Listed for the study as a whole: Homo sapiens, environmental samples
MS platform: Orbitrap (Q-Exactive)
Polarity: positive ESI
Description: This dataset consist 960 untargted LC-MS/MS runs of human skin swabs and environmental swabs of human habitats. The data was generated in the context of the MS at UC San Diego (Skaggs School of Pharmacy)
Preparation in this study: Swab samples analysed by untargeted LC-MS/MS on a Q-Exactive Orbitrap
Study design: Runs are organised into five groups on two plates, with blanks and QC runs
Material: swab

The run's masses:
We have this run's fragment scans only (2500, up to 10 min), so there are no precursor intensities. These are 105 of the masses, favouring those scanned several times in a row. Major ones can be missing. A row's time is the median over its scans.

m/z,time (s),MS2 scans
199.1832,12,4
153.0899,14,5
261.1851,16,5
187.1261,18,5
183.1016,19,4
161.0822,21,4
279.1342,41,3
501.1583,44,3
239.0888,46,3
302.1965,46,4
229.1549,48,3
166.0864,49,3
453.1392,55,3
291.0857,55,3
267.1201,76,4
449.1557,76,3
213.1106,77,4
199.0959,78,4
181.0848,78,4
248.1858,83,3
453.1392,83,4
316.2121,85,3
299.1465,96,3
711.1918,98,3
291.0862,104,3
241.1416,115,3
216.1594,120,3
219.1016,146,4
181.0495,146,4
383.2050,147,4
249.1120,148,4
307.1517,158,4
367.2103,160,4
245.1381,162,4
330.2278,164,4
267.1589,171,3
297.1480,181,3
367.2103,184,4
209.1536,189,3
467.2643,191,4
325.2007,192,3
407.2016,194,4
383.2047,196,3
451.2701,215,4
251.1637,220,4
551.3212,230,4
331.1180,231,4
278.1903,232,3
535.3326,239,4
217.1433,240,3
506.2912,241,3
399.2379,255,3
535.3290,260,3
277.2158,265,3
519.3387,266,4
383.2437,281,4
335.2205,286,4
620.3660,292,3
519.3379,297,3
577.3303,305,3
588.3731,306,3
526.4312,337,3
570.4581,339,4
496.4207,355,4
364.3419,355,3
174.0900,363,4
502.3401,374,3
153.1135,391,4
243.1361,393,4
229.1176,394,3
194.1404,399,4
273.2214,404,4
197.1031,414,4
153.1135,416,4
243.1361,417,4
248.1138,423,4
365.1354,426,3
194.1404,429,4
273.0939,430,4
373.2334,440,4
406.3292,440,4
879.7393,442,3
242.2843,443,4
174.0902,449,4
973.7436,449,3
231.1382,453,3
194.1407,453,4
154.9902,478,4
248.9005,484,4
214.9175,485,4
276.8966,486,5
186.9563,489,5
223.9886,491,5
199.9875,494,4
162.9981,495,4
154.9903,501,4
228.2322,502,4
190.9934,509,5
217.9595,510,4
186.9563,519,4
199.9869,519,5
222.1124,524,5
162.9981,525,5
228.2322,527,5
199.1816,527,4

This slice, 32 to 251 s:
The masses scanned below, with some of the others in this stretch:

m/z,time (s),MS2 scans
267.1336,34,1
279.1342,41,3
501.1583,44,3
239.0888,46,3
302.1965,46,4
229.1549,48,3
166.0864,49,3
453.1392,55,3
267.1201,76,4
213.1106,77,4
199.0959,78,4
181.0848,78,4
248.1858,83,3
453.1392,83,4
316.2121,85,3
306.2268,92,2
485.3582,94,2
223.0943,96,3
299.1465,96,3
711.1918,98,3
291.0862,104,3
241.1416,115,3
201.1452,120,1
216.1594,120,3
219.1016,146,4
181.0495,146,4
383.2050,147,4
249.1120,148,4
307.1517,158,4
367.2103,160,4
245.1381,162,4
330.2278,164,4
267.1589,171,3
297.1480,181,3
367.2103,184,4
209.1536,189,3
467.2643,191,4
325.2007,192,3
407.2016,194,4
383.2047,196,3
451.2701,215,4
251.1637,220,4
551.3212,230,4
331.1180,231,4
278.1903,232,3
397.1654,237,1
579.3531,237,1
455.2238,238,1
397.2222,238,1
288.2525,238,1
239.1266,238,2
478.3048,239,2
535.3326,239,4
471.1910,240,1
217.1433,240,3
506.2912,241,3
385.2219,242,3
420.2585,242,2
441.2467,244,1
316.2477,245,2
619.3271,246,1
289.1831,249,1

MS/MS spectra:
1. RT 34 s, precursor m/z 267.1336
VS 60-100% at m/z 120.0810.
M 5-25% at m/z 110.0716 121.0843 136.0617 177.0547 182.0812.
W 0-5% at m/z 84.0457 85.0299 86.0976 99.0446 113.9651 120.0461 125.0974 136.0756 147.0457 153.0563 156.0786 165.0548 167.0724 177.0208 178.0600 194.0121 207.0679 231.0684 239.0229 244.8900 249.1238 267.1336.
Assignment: C13H19N2O4+; most likely C13H18N2O4 as [M+H]+. No structure assigned. Likely class: Carboxylic acids and derivatives.
Peak assignments: 267.1336 C13H19N2O4+ precursor; 182.0812 C9H12NO3+ loss of C4H7NO; 177.0547 C10H9O3+ loss of C3H10N2O; 165.0548 C9H9O3+; 120.0810 C8H10N+

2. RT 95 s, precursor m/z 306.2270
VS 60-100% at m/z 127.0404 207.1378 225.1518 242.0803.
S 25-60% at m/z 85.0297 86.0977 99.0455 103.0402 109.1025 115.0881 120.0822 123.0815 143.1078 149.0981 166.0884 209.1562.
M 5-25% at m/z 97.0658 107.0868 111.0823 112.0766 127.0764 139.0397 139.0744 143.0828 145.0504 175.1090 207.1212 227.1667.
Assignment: Ion formula probably C15H32NO5+. This spectrum alone may not be enough to confirm it.

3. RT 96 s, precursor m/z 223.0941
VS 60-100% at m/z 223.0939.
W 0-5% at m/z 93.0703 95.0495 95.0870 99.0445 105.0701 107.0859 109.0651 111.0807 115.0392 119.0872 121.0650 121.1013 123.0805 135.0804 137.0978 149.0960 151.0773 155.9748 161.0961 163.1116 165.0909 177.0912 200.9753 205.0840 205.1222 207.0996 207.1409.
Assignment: C10H16NaO4+; most likely C10H16O4 as [M+Na]+. No structure assigned.

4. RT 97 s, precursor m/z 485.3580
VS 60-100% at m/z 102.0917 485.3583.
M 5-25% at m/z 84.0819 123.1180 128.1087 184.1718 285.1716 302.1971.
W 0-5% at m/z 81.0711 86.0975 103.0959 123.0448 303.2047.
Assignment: C26H49N2O6+; most likely C26H48N2O6 as [M+H]+. No structure assigned. A better scan would help confirm this.
Peak assignments: 485.3583 C26H49N2O6+ precursor; 302.1971 C15H28NO5+; 102.0917 C5H12NO+
Structure candidates for C26H48N2O6 [M+H]+, most likely first: CC1(C)CC(OC(=O)CCC(=O)OC2CC(C)(C)N(CCO)C(C)(C)C2)CC(C)(C)N1CCO, p=40%; CCON1C(C)(C)CC(OC(=O)CCC(=O)OC2CC(C)(C)N(OCC)C(C)(C)C2)CC1(C)C, p=4%; not listed, p=56%

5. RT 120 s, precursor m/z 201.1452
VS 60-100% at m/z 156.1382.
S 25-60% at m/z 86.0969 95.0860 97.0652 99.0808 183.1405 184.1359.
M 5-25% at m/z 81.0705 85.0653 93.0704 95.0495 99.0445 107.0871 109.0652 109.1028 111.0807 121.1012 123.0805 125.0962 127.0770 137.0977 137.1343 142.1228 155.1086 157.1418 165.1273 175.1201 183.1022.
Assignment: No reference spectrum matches. Formula: undetermined. Low-mass fragments fit 156.1382 C9H18NO+.

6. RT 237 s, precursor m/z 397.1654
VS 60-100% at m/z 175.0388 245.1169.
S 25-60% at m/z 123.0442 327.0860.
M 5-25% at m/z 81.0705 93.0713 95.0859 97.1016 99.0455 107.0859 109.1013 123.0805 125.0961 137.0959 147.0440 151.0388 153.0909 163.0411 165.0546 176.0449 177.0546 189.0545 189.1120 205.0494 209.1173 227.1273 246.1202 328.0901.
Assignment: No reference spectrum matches. Ranked ion formulas (unconfirmed): C23H25O6+ 0.51. Under C23H25O6+: assigned ions: 327.0860 C18H15O6+, 245.1169 C15H17O3+, 227.1273 C12H19O4+, 209.1173 C12H17O3+, 205.0494 C11H9O4+, 189.1120 C9H17O4+, 189.0545 C11H9O3+, 177.0546 C10H9O3+, 175.0388 C10H7O3+, 165.0546 C9H9O3+, 153.0909 C9H13O2+, 151.0388 C8H7O3+, 147.0440 C9H7O2+, 137.0959 C9H13O+, 123.0442 C7H7O2+, 109.1013 C8H13+, 107.0859 C8H11+, 97.1016 C7H13+, 95.0859 C7H11+, 81.0705 C6H9+.

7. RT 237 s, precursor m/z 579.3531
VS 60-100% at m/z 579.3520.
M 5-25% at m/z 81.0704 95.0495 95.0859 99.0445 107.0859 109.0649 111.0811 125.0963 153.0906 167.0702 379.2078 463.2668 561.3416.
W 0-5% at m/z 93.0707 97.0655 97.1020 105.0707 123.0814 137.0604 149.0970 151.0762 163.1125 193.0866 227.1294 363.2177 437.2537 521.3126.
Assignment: Ion formula probably C32H51O9+. A better scan would help confirm this.
Peak assignments: 579.3520 C32H51O9+ precursor; 561.3416 C32H49O8+ loss of H2O; 521.3126 C29H45O8+ loss of C3H6O; 437.2537 C24H37O7+; 363.2177 C21H31O5+; 193.0866 C11H13O3+; 167.0702 C9H11O3+; 163.1125 C11H15O+; 153.0906 C9H13O2+; 151.0762 C9H11O2+; 149.0970 C10H13O+; 137.0604 C8H9O2+; 111.0811 C7H11O+; 109.0649 C7H9O+; 107.0859 C8H11+; 105.0707 C8H9+; 99.0445 C5H7O2+; 97.1020 C7H13+; 97.0655 C6H9O+; 95.0859 C7H11+; 95.0495 C6H7O+; 93.0707 C7H9+; 81.0704 C6H9+

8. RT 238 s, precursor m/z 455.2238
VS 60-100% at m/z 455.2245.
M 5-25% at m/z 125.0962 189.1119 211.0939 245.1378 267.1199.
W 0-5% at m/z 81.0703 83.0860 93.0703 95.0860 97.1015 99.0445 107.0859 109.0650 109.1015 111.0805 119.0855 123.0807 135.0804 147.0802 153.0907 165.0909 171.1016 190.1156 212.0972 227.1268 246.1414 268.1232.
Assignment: Ion formula probably C21H36NaO9+.
Peak assignments: 455.2245 C21H36NaO9+ precursor; 267.1199 C12H20NaO5+; 245.1378 C12H21O5+; 211.0939 C9H16NaO4+; 189.1119 C9H17O4+; 171.1016 C9H15O3+; 165.0909 C10H13O2+; 135.0804 C9H11O+; 119.0855 C9H11+; 107.0859 C8H11+; 99.0445 C5H7O2+; 97.1015 C7H13+; 95.0860 C7H11+; 93.0703 C7H9+; 83.0860 C6H11+; 81.0703 C6H9+

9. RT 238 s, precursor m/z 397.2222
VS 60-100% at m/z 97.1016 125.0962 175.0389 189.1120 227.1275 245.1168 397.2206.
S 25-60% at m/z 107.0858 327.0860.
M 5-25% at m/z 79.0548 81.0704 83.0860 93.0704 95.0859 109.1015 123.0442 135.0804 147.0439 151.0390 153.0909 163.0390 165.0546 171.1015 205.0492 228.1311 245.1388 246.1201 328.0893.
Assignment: Ion formula probably C21H33O7+. Another ion of the same compound would help confirm this.
Peak assignments: 397.2206 C21H33O7+ precursor; 245.1388 C12H21O5+; 227.1275 C12H19O4+; 205.0492 C11H9O4+; 189.1120 C9H17O4+; 175.0389 C10H7O3+; 171.1015 C9H15O3+; 165.0546 C9H9O3+; 163.0390 C9H7O3+; 153.0909 C9H13O2+; 151.0390 C8H7O3+; 147.0439 C9H7O2+; 135.0804 C9H11O+; 123.0442 C7H7O2+; 109.1015 C8H13+; 107.0858 C8H11+; 97.1016 C7H13+; 95.0859 C7H11+; 93.0704 C7H9+; 83.0860 C6H11+; 81.0704 C6H9+; 79.0548 C6H7+

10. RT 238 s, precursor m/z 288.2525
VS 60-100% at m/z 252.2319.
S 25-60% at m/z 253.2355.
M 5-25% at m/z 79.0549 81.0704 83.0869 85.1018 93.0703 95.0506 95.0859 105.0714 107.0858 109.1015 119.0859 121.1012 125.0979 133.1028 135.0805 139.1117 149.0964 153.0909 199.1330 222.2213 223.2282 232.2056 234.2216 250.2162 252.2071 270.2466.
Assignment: C16H34NO3+; most likely C16H33NO3 as [M+H]+. No structure assigned.
Peak assignments: 252.2319 C16H30NO+ loss of 2 H2O; 234.2216 C16H28N+ loss of 3 H2O; 222.2213 C15H28N+; 153.0909 C9H13O2+; 149.0964 C10H13O+; 139.1117 C9H15O+; 135.0805 C9H11O+; 121.1012 C9H13+; 119.0859 C9H11+; 109.1015 C8H13+; 107.0858 C8H11+; 95.0859 C7H11+; 93.0703 C7H9+; 85.1018 C6H13+; 81.0704 C6H9+; 79.0549 C6H7+

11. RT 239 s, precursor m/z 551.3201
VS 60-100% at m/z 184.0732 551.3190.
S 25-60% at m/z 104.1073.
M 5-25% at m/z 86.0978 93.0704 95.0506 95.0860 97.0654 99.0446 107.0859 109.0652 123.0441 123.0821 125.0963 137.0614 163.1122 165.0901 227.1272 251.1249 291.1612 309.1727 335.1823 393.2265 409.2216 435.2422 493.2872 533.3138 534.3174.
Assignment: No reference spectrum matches. Formula: undetermined. Low-mass fragments fit 163.1122 C11H15O+, 123.0441 C7H7O2+, 109.0652 C7H9O+, 107.0859 C8H11+, 104.1073 C5H14NO+, 99.0446 C5H7O2+, 97.0654 C6H9O+, 95.0860 C7H11+, 93.0704 C7H9+. Often a marker: 104.1073 (choline); isomers are possible.

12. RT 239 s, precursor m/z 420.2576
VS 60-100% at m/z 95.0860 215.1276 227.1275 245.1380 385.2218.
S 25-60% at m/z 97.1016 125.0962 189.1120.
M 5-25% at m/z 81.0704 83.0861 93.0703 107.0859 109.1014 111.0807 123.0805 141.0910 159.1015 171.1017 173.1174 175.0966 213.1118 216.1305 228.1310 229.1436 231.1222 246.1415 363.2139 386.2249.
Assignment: Ion formula probably C20H38NO8+.
Peak assignments: 385.2218 C20H33O7+ loss of H2O + NH3; 245.1380 C12H21O5+; 231.1222 C11H19O5+; 229.1436 C12H21O4+; 227.1275 C12H19O4+; 215.1276 C11H19O4+; 213.1118 C11H17O4+; 189.1120 C9H17O4+; 175.0966 C8H15O4+; 173.1174 C9H17O3+; 171.1017 C9H15O3+; 159.1015 C8H15O3+; 141.0910 C8H13O2+; 111.0807 C7H11O+; 109.1014 C8H13+; 107.0859 C8H11+; 97.1016 C7H13+; 95.0860 C7H11+; 93.0703 C7H9+; 83.0861 C6H11+; 81.0704 C6H9+

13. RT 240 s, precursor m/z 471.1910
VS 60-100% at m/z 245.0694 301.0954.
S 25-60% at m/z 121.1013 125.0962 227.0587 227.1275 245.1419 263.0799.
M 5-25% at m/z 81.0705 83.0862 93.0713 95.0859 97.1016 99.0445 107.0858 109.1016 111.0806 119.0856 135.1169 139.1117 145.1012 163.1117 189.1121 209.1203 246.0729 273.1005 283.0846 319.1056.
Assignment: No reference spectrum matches. Formula: undetermined. Low-mass fragments fit 163.1117 C11H15O+, 145.1012 C11H13+, 139.1117 C9H15O+, 135.1169 C10H15+, 121.1013 C9H13+, 119.0856 C9H11+, 111.0806 C7H11O+, 109.1016 C8H13+, 107.0858 C8H11+, 99.0445 C5H7O2+, 97.1016 C7H13+, 95.0859 C7H11+, 83.0862 C6H11+, 81.0705 C6H9+.

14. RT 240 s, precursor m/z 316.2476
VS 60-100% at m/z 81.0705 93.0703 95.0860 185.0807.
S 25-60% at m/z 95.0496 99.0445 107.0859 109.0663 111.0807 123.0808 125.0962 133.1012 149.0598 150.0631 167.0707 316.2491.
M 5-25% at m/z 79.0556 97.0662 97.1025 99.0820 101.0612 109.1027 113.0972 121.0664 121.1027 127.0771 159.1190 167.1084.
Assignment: C17H34NO4+; most likely C17H30O4 as [M+NH4]+. No structure assigned.

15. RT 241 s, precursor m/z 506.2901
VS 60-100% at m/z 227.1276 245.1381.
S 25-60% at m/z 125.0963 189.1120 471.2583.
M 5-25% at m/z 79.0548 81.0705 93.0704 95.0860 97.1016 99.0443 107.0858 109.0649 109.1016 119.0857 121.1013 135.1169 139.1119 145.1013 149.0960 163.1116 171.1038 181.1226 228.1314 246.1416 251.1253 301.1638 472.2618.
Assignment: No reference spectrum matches. Formula: undetermined. Low-mass fragments fit 163.1116 C11H15O+, 149.0960 C10H13O+, 145.1013 C11H13+, 139.1119 C9H15O+, 135.1169 C10H15+, 121.1013 C9H13+, 119.0857 C9H11+, 109.1016 C8H13+, 109.0649 C7H9O+, 107.0858 C8H11+, 99.0443 C5H7O2+, 97.1016 C7H13+, 95.0860 C7H11+, 93.0704 C7H9+, 81.0705 C6H9+, 79.0548 C6H7+.

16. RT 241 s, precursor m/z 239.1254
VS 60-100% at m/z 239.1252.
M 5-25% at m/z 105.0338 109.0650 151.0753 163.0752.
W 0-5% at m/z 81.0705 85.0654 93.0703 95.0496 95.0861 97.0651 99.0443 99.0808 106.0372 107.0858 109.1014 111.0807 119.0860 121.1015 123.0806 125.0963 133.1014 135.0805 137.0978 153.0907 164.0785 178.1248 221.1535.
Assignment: Ion formula probably C11H20NaO4+.
Peak assignments: 239.1252 C11H20NaO4+ precursor; 153.0907 C9H13O2+; 151.0753 C9H11O2+; 135.0805 C9H11O+; 133.1014 C10H13+; 121.1015 C9H13+; 119.0860 C9H11+; 111.0807 C7H11O+; 109.1014 C8H13+; 109.0650 C7H9O+; 107.0858 C8H11+; 105.0338 C7H5O+; 99.0808 C6H11O+; 99.0443 C5H7O2+; 97.0651 C6H9O+; 95.0861 C7H11+; 95.0496 C6H7O+; 93.0703 C7H9+; 85.0654 C5H9O+; 81.0705 C6H9+

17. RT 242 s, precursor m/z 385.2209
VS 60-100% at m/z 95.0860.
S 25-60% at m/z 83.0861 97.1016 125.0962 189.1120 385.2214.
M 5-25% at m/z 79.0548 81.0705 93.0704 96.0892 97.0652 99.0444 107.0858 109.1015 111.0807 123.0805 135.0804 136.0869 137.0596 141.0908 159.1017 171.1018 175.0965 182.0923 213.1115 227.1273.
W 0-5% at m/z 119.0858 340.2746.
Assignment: Ion formula probably C20H33O7+. Another ion of the same compound would help confirm this.
Peak assignments: 385.2214 C20H33O7+ precursor; 227.1273 C12H19O4+; 213.1115 C11H17O4+; 189.1120 C9H17O4+; 175.0965 C8H15O4+; 171.1018 C9H15O3+; 159.1017 C8H15O3+; 141.0908 C8H13O2+; 137.0596 C8H9O2+; 135.0804 C9H11O+; 119.0858 C9H11+; 111.0807 C7H11O+; 109.1015 C8H13+; 107.0858 C8H11+; 99.0444 C5H7O2+; 97.1016 C7H13+; 97.0652 C6H9O+; 95.0860 C7H11+; 93.0704 C7H9+; 83.0861 C6H11+; 81.0705 C6H9+; 79.0548 C6H7+

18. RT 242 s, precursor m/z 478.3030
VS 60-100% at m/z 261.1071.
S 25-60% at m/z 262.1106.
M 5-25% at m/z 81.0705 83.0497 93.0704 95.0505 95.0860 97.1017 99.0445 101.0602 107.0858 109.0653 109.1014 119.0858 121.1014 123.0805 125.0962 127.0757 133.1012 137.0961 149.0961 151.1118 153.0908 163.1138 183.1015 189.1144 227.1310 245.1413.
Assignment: Ion formula probably C23H44NO9+.

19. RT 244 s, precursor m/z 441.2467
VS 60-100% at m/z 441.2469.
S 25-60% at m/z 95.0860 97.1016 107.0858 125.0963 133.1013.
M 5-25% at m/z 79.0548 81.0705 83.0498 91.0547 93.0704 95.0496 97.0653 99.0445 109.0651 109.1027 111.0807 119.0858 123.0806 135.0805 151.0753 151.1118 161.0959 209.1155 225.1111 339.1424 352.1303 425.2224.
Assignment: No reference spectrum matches. Formula: undetermined. Low-mass fragments fit 151.1118 C10H15O+, 135.0805 C9H11O+, 133.1013 C10H13+, 119.0858 C9H11+, 111.0807 C7H11O+, 109.0651 C7H9O+, 107.0858 C8H11+, 99.0445 C5H7O2+, 97.1016 C7H13+, 97.0653 C6H9O+, 95.0860 C7H11+, 95.0496 C6H7O+, 93.0704 C7H9+, 91.0547 C7H7+, 83.0498 C5H7O+, 81.0705 C6H9+, 79.0548 C6H7+. Often a marker: 91.0547 (benzyl or tropylium); isomers are possible.

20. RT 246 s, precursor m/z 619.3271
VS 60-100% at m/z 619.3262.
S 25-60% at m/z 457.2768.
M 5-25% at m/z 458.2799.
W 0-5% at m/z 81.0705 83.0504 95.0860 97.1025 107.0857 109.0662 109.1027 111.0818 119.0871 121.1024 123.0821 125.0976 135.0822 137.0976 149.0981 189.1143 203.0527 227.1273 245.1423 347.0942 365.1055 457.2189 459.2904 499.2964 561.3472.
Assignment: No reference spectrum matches. Formula: undetermined. Low-mass fragments fit 107.0857 C8H11+, 95.0860 C7H11+, 81.0705 C6H9+.

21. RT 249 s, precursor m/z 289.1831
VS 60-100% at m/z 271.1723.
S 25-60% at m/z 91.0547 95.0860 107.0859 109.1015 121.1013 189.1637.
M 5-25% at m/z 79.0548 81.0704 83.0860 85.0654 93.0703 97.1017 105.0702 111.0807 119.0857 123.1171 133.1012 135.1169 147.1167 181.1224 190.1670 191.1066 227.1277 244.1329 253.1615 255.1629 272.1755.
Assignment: Formula only (level 4): ion C15H29O3S+; adduct uncertain.
Peak assignments: 271.1723 C15H27O2S+ loss of H2O; 253.1615 C15H25OS+ loss of 2 H2O; 189.1637 C14H21+; 181.1224 C11H17O2+; 147.1167 C11H15+; 135.1169 C10H15+; 133.1012 C10H13+; 123.1171 C9H15+; 121.1013 C9H13+; 119.0857 C9H11+; 111.0807 C7H11O+; 109.1015 C8H13+; 107.0859 C8H11+; 105.0702 C8H9+; 97.1017 C7H13+; 95.0860 C7H11+; 93.0703 C7H9+; 91.0547 C7H7+; 85.0654 C5H9O+; 83.0860 C6H11+; 81.0704 C6H9+; 79.0548 C6H7+

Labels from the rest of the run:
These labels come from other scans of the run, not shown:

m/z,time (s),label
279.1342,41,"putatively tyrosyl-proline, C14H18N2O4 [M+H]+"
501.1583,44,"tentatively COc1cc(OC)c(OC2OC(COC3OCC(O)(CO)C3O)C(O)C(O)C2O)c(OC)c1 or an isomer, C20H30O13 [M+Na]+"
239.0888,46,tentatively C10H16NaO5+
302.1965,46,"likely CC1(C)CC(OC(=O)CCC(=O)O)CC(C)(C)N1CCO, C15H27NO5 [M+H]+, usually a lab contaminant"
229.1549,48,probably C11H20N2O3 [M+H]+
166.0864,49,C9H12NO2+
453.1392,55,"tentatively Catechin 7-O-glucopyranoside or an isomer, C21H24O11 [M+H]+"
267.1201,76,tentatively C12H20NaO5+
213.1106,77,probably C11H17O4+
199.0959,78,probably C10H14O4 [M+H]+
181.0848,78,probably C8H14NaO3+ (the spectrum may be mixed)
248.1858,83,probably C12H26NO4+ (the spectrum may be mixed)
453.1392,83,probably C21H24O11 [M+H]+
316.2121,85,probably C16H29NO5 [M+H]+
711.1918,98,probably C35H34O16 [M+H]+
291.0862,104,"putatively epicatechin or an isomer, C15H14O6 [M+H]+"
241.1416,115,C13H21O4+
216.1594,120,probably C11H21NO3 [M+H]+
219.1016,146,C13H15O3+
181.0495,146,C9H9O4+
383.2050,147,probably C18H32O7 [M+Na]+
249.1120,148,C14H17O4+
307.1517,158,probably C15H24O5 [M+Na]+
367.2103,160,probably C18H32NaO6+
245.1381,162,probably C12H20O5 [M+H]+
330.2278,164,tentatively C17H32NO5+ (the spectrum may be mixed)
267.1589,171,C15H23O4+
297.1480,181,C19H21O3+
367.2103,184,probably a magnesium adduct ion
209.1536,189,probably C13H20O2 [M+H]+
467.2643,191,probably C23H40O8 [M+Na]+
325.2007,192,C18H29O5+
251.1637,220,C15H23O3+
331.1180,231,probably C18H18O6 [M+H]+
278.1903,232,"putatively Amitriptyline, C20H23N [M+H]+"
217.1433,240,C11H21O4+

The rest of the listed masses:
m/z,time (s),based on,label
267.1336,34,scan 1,probably C13H18N2O4 [M+H]+
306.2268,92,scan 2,tentatively C15H32NO5+
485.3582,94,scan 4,probably C26H48N2O6 [M+H]+
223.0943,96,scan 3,probably C10H16O4 [M+Na]+
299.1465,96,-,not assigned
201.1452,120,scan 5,not assigned
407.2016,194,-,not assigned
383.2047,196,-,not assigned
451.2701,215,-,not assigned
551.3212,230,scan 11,not assigned
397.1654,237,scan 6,not assigned
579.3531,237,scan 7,tentatively C32H51O9+
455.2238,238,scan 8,tentatively C21H36NaO9+
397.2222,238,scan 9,tentatively C21H33O7+
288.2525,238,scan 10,probably C16H33NO3 [M+H]+
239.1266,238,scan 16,tentatively C11H20NaO4+
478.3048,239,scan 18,tentatively C23H44NO9+
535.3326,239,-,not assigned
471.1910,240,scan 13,not assigned
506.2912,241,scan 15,not assigned
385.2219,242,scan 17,tentatively C20H33O7+
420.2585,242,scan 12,tentatively C20H38NO8+
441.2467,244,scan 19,not assigned
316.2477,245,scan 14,probably C17H30O4 [M+NH4]+
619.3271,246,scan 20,not assigned
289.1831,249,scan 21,C15H29O3S+